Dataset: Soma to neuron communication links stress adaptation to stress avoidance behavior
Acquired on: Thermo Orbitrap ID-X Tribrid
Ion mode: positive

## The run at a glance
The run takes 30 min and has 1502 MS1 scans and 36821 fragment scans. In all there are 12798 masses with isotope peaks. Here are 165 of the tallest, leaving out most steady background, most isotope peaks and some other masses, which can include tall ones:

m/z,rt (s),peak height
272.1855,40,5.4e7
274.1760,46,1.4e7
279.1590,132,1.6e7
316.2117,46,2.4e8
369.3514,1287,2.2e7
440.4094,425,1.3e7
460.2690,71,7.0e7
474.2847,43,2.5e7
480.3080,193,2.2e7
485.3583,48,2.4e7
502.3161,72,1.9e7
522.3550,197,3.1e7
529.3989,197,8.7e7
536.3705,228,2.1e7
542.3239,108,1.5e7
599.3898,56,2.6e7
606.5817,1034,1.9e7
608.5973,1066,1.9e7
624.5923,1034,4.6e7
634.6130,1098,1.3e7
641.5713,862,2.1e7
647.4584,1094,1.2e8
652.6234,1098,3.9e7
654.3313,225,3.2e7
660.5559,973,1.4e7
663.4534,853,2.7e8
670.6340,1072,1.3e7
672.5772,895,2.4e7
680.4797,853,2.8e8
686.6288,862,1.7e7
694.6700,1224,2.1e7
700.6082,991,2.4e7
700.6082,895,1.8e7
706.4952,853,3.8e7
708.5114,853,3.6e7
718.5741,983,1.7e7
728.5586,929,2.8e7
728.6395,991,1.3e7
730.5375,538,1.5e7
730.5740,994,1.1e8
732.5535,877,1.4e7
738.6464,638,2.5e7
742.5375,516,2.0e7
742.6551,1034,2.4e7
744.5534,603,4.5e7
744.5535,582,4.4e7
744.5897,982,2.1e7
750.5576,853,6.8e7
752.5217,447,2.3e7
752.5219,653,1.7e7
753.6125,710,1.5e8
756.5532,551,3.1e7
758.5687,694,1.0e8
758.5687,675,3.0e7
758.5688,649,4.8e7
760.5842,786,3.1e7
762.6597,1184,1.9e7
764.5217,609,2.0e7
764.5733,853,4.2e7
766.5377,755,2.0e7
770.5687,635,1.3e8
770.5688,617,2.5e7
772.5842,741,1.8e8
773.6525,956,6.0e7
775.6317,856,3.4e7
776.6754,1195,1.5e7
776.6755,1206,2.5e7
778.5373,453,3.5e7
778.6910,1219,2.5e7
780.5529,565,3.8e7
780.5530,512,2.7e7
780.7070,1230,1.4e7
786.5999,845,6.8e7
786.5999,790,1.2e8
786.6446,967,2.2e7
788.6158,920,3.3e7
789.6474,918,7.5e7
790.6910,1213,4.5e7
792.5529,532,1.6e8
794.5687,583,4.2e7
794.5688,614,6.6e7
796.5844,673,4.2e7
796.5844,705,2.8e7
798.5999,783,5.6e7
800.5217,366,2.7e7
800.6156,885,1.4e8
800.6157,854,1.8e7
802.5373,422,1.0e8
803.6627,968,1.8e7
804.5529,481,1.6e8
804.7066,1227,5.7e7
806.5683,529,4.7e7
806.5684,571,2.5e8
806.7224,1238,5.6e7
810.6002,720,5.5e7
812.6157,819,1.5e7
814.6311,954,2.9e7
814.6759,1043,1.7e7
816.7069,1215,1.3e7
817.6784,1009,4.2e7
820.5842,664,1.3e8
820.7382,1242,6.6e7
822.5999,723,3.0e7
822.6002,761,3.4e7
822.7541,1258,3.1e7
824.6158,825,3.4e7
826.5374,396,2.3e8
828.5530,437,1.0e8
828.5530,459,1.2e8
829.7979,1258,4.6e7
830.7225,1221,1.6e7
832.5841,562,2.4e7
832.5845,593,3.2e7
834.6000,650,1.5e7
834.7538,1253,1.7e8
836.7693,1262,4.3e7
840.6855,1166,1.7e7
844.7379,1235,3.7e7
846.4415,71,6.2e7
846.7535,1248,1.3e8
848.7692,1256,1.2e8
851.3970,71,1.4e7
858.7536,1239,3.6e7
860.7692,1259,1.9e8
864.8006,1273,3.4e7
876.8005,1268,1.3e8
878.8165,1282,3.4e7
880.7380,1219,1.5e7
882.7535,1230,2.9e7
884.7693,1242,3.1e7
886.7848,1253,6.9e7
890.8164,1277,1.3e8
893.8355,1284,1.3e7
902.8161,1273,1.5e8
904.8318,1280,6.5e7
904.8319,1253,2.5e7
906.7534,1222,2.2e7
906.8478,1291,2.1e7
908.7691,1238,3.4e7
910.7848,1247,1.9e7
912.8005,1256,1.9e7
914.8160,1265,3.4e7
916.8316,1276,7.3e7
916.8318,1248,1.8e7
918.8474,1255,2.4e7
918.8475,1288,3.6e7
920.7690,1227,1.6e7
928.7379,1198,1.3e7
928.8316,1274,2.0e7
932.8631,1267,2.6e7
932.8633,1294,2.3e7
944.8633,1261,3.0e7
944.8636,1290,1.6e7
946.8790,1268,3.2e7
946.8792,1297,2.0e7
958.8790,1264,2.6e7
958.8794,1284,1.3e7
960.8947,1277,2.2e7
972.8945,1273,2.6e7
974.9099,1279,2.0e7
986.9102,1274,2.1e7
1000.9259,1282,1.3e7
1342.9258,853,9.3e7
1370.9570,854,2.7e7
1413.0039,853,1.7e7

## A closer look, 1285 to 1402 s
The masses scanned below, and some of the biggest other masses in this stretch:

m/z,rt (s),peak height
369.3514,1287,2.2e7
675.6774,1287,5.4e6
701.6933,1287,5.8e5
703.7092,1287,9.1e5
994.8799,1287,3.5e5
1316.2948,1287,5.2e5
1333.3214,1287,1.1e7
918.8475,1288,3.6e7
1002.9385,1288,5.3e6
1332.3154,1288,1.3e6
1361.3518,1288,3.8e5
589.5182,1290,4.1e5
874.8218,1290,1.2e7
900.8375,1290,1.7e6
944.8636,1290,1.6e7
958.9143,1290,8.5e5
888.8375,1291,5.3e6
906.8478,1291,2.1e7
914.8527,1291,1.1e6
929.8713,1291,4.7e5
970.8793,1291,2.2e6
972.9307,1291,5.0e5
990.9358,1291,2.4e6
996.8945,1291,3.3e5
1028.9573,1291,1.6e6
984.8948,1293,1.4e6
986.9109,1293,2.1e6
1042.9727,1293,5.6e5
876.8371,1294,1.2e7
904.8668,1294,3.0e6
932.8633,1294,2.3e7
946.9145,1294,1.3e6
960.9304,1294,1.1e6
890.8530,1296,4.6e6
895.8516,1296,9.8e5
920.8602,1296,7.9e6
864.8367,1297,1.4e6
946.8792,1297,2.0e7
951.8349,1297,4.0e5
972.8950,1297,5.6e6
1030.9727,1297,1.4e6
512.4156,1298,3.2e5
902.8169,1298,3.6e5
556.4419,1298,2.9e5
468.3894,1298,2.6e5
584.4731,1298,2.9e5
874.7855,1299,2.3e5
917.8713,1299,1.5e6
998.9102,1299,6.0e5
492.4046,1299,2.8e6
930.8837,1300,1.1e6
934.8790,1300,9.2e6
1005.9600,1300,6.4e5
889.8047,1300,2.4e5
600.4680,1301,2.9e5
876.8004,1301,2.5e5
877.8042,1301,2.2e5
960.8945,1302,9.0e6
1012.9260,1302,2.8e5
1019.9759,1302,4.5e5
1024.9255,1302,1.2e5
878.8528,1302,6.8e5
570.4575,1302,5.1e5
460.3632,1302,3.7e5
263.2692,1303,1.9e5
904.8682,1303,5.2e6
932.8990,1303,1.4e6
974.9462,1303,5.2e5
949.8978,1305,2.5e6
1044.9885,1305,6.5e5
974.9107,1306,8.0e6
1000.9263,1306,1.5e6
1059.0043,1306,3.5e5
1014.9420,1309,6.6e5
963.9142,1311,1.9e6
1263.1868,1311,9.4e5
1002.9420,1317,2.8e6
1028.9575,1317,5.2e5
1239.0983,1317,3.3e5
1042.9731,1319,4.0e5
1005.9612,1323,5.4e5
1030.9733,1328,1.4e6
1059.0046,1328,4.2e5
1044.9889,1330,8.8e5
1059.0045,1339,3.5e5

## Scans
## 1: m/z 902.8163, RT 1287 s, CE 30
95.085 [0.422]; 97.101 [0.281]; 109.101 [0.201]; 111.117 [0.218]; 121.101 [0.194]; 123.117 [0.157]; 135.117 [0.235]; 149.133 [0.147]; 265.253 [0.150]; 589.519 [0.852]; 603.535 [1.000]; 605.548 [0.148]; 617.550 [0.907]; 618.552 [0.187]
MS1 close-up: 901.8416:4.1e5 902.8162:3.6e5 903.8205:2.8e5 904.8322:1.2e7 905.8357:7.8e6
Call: [M+NH4]+ of TG 54:3, C57H104O6 (rule-based lipid annotation).
Annotated peaks: 95.085 C7H11+; 97.101 C7H13+; 109.101 C8H13+; 111.117 C8H15+; 121.101 C9H13+; 123.117 C9H15+; 135.117 C10H15+; 265.253 C18H33O+; 589.519 C38H69O4+; 603.535 C39H71O4+; 605.548 C39H73O4+; 617.550 C40H73O4+

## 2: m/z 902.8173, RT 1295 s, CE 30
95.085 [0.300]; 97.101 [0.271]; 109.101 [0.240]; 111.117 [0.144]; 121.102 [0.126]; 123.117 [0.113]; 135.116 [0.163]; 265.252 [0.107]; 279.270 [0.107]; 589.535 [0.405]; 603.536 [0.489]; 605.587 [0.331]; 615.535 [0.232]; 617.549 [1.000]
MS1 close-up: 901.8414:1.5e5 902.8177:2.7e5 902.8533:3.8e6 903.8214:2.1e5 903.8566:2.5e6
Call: Likely formula C57H104O6 ([M+NH4]+, ion C57H108NO6+). Class: Glycerolipids.
Annotated peaks: 95.085 C7H11+; 97.101 C7H13+; 109.101 C8H13+; 111.117 C8H15+; 121.102 C9H13+; 123.117 C9H15+; 135.116 C10H15+; 265.252 C18H33O+; 615.535 C40H71O4+; 617.549 C40H73O4+

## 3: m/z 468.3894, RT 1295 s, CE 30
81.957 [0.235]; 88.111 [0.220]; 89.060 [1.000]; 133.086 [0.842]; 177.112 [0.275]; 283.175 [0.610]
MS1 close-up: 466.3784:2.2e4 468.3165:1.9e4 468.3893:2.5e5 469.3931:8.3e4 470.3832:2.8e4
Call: Ion formula C24H54NO7+; adduct and structure open. Class: Organooxygen compounds.
Annotated peaks: 283.175 C12H27O7+

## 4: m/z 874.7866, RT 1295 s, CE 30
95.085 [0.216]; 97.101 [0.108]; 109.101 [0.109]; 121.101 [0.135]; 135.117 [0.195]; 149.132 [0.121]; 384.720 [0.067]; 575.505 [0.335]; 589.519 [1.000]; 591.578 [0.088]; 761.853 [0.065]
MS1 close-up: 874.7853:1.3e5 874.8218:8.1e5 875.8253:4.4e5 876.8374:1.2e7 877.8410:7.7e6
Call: Tentative composition C55H104NO6+.
Annotated peaks: 95.085 C7H11+; 97.101 C7H13+; 109.101 C8H13+; 121.101 C9H13+; 135.117 C10H15+; 149.132 C11H17+; 589.519 C38H69O4+

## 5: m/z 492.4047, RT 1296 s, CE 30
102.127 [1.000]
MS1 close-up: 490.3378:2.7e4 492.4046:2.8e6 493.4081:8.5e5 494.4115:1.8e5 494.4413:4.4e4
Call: Tentative composition C30H54NO4+.
Annotated peaks: 102.127 C6H16N+

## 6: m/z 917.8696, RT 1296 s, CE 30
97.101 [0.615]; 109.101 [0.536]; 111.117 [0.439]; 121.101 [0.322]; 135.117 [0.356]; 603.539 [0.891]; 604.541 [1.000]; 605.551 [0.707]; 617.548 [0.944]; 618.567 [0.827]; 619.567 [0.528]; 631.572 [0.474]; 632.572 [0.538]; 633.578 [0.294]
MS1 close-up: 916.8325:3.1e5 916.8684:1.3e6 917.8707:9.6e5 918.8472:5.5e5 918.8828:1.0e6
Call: Tentative composition C59H114NO5+.

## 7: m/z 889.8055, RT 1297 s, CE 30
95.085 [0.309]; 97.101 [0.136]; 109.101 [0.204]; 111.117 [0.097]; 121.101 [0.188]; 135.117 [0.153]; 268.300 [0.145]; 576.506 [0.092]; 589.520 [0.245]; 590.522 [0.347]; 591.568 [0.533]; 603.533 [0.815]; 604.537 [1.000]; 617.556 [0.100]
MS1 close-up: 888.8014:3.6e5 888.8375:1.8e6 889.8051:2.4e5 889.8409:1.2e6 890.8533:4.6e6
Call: Ion formula C56H106NO6+; adduct and structure open. What was isolated is the M+1 isotope of that ion. The spectrum may be mixed.

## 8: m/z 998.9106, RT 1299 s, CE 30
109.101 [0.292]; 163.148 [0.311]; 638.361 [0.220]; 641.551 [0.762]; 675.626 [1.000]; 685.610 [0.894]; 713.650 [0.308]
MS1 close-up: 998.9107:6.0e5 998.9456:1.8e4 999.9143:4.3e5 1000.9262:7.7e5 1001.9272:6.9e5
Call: Ion formula C64H120NO6+; adduct and structure open.
Annotated peaks: 109.101 C8H13+; 163.148 C12H19+; 675.626 C44H83O4+; 685.610 C45H81O4+

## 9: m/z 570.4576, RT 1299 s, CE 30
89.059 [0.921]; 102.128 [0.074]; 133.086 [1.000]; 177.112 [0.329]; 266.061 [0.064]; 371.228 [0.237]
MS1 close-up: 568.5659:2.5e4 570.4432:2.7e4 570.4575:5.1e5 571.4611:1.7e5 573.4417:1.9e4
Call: Likely formula C29H60O9 ([M+NH4]+, ion C29H64NO9+).
Annotated peaks: 89.059 C4H9O2+; 133.086 C6H13O3+; 177.112 C8H17O4+; 371.228 C16H35O9+
Chance of each structure for C29H60O9 [M+NH4]+: 0.26 CCCCCCCCCCCC(C)OCCOCCOCCOCCOCCOCCOCCOCCO; 0.14 CCCCCCCCCCCCCOCCOCCOCCOCCOCCOCCOCCOCCO; 0.04 CCCCCCCCCCC(CC)OCCOCCOCCOCCOCCOCCOCCOCCO (in silico); 0.03 CCCCCCC(CCCCCC)OCCOCCOCCOCCOCCOCCOCCOCCO (in silico); 0.53 something else

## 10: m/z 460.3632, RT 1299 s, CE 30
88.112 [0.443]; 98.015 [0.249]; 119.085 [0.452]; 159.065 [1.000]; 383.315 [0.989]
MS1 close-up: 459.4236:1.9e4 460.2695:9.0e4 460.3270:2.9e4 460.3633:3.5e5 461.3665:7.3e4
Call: Ion formula C25H50NO6+; adduct and structure open.
Annotated peaks: 119.085 C9H11+; 159.065 C7H11O4+; 383.315 C23H43O4+ loss of C2H7NO2

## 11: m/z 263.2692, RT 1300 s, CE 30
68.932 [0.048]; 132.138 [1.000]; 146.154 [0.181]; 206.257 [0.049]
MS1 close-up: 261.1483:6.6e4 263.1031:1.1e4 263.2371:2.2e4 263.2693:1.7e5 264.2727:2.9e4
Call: Tentative composition C14H35N2O2+. This scan alone may not settle the call.
Annotated peaks: 132.138 C7H18NO+; 146.154 C8H20NO+

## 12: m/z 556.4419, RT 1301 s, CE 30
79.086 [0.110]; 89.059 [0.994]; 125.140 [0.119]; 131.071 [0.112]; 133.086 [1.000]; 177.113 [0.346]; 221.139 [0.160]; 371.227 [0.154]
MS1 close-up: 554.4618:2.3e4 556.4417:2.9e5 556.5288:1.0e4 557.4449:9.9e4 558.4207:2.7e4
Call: Likely Octaethylene glycol monododecyl ether, CCCCCCCCCCCCOCCOCCOCCOCCOCCOCCOCCOCCO or a close isomer (C28H58O9, [M+NH4]+).
Annotated peaks: 89.059 C4H9O2+; 131.071 C6H11O3+; 133.086 C6H13O3+; 177.113 C8H17O4+; 371.227 C16H35O9+

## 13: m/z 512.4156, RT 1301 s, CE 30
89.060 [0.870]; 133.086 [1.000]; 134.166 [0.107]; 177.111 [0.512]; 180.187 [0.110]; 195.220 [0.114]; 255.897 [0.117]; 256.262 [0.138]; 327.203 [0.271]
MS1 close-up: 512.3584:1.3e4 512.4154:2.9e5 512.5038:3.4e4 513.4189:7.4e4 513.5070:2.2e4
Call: Likely formula C26H54O8 ([M+NH4]+, ion C26H58NO8+). Class: Organooxygen compounds.
Annotated peaks: 89.060 C4H9O2+; 133.086 C6H13O3+; 177.111 C8H17O4+; 256.262 C16H34NO+

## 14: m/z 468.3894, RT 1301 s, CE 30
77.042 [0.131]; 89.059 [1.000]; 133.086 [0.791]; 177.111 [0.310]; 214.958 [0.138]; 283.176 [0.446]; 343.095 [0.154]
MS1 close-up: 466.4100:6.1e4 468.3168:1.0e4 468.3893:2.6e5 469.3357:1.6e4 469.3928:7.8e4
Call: Likely formula C24H50O7 ([M+NH4]+, ion C24H54NO7+).
Chance of each structure for C24H50O7 [M+NH4]+: 0.15 Hexaethylene glycol monododecyl ether, CCCCCCCCCCCCOCCOCCOCCOCCOCCOCCO; 0.05 CCCCCCCCCCC(C)OCCOCCOCCOCCOCCOCCO (in silico); 0.04 CCCCCCCC(CCCC)OCCOCCOCCOCCOCCOCCO; 0.76 something else

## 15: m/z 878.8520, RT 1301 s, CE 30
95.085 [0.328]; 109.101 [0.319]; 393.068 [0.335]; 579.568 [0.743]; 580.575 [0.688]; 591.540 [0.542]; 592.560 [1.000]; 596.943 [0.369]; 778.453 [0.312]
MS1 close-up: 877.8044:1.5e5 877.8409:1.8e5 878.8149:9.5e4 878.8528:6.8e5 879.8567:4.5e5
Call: Tentative composition C56H112NO5+.

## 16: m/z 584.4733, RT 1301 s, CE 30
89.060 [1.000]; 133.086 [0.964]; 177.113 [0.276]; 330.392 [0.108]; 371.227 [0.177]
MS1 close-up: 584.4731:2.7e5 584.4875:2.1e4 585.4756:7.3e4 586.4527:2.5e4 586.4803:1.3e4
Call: Tentatively CCCCCCCCCCCCCCOCCOCCOCCOCCOCCOCCOCCOCCO or a related isomer (C30H62O9, [M+NH4]+).
Annotated peaks: 89.060 C4H9O2+; 133.086 C6H13O3+; 177.113 C8H17O4+; 371.227 C16H35O9+

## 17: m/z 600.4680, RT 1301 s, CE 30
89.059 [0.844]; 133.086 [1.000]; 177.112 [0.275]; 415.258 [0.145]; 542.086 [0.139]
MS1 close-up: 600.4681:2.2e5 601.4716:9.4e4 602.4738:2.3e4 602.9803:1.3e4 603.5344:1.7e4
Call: Likely Polidocanol, CCCCCCCCCCCCOCCOCCOCCOCCOCCOCCOCCOCCOCCO or a close isomer (C30H62O10, [M+NH4]+).
Annotated peaks: 89.059 C4H9O2+; 133.086 C6H13O3+; 177.112 C8H17O4+

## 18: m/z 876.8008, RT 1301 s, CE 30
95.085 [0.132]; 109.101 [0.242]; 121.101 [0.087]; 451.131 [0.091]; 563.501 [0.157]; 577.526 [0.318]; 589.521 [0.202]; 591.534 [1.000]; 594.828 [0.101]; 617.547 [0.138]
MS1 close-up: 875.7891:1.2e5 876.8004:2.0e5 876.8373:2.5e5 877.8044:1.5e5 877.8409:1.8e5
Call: Likely formula C55H102O6 ([M+NH4]+, ion C55H106NO6+).
Annotated peaks: 95.085 C7H11+; 109.101 C8H13+; 121.101 C9H13+; 563.501 C36H67O4+; 591.534 C38H71O4+

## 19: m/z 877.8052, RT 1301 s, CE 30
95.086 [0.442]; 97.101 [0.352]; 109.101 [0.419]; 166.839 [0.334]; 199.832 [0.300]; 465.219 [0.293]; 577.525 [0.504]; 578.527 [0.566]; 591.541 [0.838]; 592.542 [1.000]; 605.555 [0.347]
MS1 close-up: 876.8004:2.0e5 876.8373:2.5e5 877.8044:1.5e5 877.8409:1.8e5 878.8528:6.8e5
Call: Tentative composition C55H106NO6+. The spectrum may be mixed.

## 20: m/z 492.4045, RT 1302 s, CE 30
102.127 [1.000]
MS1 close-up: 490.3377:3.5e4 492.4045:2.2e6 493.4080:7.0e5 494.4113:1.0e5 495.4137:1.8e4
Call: Tentative composition C30H54NO4+.
Annotated peaks: 102.127 C6H16N+

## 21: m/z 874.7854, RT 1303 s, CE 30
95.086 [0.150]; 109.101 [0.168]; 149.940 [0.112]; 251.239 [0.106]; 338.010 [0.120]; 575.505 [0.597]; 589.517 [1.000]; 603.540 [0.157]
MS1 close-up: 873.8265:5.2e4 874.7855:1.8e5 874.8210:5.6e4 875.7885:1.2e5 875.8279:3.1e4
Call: Lipid: TG 52:3 (C55H100O6, [M+NH4]+). Only the total of carbons and double bonds is known.
Annotated peaks: 95.086 C7H11+; 109.101 C8H13+; 589.517 C38H69O4+

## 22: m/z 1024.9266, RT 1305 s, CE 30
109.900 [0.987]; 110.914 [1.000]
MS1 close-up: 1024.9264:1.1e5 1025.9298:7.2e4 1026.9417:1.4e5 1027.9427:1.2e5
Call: Tentative composition C66H122NO6+. This scan alone may not settle the call. Some main peaks are unassigned, so the spectrum may be mixed.

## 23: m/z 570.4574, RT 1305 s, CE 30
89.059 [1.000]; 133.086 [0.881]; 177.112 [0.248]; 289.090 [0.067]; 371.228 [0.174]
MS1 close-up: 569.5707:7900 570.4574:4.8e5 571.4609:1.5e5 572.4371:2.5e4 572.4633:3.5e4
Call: Likely formula C29H60O9 ([M+NH4]+, ion C29H64NO9+).
Annotated peaks: 89.059 C4H9O2+; 133.086 C6H13O3+; 177.112 C8H17O4+
Chance of each structure for C29H60O9 [M+NH4]+: 0.26 CCCCCCCCCCCC(C)OCCOCCOCCOCCOCCOCCOCCOCCO; 0.14 CCCCCCCCCCCCCOCCOCCOCCOCCOCCOCCOCCOCCO; 0.04 CCCCCCCCCCC(CC)OCCOCCOCCOCCOCCOCCOCCOCCO (in silico); 0.03 CCCCCCC(CCCCCC)OCCOCCOCCOCCOCCOCCOCCOCCO (in silico); 0.53 something else

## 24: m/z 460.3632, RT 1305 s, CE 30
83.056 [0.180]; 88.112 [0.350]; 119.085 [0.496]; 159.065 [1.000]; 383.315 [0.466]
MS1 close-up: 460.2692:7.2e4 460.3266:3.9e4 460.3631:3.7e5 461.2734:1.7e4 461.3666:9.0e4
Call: Ion formula C25H50NO6+; adduct and structure open.
Annotated peaks: 119.085 C9H11+; 159.065 C7H11O4+; 383.315 C23H43O4+ loss of C2H7NO2

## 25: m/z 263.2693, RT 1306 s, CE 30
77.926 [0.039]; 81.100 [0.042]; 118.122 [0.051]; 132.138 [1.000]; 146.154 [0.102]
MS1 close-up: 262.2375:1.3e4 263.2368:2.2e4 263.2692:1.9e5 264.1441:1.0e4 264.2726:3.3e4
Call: Tentative composition C14H35N2O2+. This scan alone may not settle the call.
Annotated peaks: 118.122 C6H16NO+; 132.138 C7H18NO+; 146.154 C8H20NO+

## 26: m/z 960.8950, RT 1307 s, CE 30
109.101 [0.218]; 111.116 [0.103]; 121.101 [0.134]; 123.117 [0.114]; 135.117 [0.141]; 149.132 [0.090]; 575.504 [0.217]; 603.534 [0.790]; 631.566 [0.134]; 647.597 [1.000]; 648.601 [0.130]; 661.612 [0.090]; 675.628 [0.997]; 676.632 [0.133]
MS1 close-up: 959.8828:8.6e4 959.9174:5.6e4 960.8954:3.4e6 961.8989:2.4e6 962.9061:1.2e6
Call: [M+NH4]+ of TG 58:2, C61H114O6 (rule-based lipid annotation).
Annotated peaks: 109.101 C8H13+; 111.116 C8H15+; 121.101 C9H13+; 123.117 C9H15+; 135.117 C10H15+; 149.132 C11H17+; 575.504 C37H67O4+; 603.534 C39H71O4+; 631.566 C41H75O4+; 647.597 C42H79O4+; 661.612 C43H81O4+; 675.628 C44H83O4+

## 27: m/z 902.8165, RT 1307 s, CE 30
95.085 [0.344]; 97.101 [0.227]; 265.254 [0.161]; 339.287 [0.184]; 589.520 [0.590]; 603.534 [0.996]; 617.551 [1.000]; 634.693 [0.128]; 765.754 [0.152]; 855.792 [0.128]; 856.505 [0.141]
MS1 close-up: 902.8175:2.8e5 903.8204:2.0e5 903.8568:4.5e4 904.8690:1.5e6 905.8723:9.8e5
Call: Level 3: TG 54:3 | C57H104O6 | [M+NH4]+. Only the total of carbons and double bonds is known.
Annotated peaks: 95.085 C7H11+; 97.101 C7H13+; 603.534 C39H71O4+; 617.551 C40H73O4+

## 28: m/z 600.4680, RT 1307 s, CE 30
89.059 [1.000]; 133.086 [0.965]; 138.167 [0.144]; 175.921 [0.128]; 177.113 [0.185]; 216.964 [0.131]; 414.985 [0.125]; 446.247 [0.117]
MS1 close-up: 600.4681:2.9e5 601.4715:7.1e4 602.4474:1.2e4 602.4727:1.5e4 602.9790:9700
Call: Likely Polidocanol, CCCCCCCCCCCCOCCOCCOCCOCCOCCOCCOCCOCCOCCO or a close isomer (C30H62O10, [M+NH4]+). This scan alone may not settle the call.
Annotated peaks: 89.059 C4H9O2+; 133.086 C6H13O3+

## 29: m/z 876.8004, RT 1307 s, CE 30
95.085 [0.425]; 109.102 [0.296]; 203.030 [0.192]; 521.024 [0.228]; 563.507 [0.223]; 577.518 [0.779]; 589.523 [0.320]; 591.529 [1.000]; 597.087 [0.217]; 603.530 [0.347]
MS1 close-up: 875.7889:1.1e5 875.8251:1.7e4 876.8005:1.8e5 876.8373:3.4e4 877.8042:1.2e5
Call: triacylglycerol; TG 52:2; C55H102O6; [M+NH4]+. Only the total of carbons and double bonds is known.
Annotated peaks: 95.085 C7H11+; 109.102 C8H13+; 577.518 C37H69O4+

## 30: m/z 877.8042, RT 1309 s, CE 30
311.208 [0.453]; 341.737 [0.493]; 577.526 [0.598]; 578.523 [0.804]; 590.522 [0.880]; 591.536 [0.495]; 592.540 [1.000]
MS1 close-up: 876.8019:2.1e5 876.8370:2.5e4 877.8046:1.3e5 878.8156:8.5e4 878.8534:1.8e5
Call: Tentative composition C55H106NO6+. What was isolated is the M+1 isotope of that ion.

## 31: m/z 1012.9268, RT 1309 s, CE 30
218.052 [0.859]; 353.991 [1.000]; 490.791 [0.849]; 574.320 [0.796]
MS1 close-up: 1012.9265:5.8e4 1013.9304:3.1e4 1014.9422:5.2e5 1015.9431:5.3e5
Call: Tentative composition C65H122NO6+. This scan alone may not settle the call. Some main peaks are unassigned, so the spectrum may be mixed.

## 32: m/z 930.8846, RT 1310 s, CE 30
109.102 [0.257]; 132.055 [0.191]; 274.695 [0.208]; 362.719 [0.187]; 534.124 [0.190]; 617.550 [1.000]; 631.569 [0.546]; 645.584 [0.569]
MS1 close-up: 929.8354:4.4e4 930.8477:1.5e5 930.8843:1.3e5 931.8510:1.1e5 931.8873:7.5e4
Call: Tentative composition C60H116NO5+. This scan alone may not settle the call. The spectrum may be mixed.

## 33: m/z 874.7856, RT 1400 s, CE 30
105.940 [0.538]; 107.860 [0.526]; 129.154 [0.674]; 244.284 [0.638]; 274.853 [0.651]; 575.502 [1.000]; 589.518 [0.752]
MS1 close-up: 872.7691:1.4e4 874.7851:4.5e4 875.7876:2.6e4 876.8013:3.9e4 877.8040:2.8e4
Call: triacylglycerol; TG 52:3; C55H100O6; [M+NH4]+.
Annotated peaks: 575.502 C37H67O4+; 589.518 C38H69O4+

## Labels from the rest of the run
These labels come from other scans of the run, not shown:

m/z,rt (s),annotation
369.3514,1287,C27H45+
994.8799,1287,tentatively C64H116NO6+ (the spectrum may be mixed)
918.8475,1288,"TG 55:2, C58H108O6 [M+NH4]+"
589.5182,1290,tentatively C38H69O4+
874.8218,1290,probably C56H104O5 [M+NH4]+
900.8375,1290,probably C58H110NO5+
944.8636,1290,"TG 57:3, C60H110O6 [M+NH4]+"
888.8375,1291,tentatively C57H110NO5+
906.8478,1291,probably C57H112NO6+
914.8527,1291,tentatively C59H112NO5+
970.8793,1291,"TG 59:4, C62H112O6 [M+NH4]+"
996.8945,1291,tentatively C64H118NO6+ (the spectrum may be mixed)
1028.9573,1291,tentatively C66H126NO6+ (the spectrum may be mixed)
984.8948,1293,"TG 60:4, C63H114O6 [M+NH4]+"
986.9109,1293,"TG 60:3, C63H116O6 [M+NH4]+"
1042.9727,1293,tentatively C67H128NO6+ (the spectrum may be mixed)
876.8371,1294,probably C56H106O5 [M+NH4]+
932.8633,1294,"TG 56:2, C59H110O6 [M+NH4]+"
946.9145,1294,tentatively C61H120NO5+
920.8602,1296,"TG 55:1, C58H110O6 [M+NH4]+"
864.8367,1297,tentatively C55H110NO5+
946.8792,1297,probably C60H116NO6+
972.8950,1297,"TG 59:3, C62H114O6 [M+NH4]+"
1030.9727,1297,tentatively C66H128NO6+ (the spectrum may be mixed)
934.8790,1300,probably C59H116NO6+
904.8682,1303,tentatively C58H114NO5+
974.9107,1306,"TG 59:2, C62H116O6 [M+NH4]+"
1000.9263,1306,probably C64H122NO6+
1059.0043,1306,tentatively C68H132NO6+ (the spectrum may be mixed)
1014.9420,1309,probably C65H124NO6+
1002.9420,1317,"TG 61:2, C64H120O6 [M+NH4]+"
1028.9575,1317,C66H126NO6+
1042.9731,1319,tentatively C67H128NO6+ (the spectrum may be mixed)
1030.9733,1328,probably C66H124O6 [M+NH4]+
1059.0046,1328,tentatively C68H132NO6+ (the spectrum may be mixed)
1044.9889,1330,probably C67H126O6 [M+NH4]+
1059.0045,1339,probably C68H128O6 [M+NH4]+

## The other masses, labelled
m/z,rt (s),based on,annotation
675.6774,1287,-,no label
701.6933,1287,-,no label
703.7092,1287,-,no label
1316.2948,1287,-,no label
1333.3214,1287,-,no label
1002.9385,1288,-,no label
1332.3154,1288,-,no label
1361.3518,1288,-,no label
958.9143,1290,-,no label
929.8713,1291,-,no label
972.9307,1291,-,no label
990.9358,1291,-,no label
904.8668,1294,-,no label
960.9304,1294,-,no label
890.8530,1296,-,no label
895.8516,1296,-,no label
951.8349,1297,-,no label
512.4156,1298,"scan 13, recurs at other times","probably C26H54O8 [M+NH4]+ (perhaps background, or a peak's tail)"
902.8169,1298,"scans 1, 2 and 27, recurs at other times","TG 54:3, C57H104O6 [M+NH4]+ (perhaps background, or a peak's tail)"
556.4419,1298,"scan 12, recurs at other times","likely Octaethylene glycol monododecyl ether or an isomer, C28H58O9 [M+NH4]+, usually a lab contaminant (perhaps background, or a peak's tail)"
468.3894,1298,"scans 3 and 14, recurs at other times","probably C24H50O7 [M+NH4]+ (perhaps background, or a peak's tail)"
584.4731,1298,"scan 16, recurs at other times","tentatively CCCCCCCCCCCCCCOCCOCCOCCOCCOCCOCCOCCOCCO or an isomer, C30H62O9 [M+NH4]+, usually a lab contaminant (perhaps background, or a peak's tail)"
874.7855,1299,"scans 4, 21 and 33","TG 52:3, C55H100O6 [M+NH4]+"
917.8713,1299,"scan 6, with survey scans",probably an isotope peak of 916.8685
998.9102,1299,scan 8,C64H120NO6+
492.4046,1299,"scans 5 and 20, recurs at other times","tentatively C30H54NO4+ (perhaps background, or a peak's tail)"
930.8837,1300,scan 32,tentatively C60H116NO5+ (the spectrum may be mixed)
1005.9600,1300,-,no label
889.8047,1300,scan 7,perhaps an isotope peak of C56H106NO6+
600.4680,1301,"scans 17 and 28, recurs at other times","likely Polidocanol or an isomer, C30H62O10 [M+NH4]+, usually a lab contaminant (perhaps background, or a peak's tail)"
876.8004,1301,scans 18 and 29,"TG 52:2, C55H102O6 [M+NH4]+"
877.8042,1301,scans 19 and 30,perhaps an isotope peak of C55H106NO6+
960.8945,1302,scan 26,"TG 58:2, C61H114O6 [M+NH4]+"
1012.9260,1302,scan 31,tentatively C65H122NO6+ (the spectrum may be mixed)
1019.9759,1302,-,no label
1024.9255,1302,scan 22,tentatively C66H122NO6+ (the spectrum may be mixed)
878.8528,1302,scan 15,tentatively C56H112NO5+
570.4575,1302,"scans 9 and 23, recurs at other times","probably C29H60O9 [M+NH4]+ (perhaps background, or a peak's tail)"
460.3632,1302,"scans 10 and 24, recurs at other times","C25H50NO6+ (perhaps background, or a peak's tail)"
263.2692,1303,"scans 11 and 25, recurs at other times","tentatively C14H35N2O2+ (perhaps background, or a peak's tail)"
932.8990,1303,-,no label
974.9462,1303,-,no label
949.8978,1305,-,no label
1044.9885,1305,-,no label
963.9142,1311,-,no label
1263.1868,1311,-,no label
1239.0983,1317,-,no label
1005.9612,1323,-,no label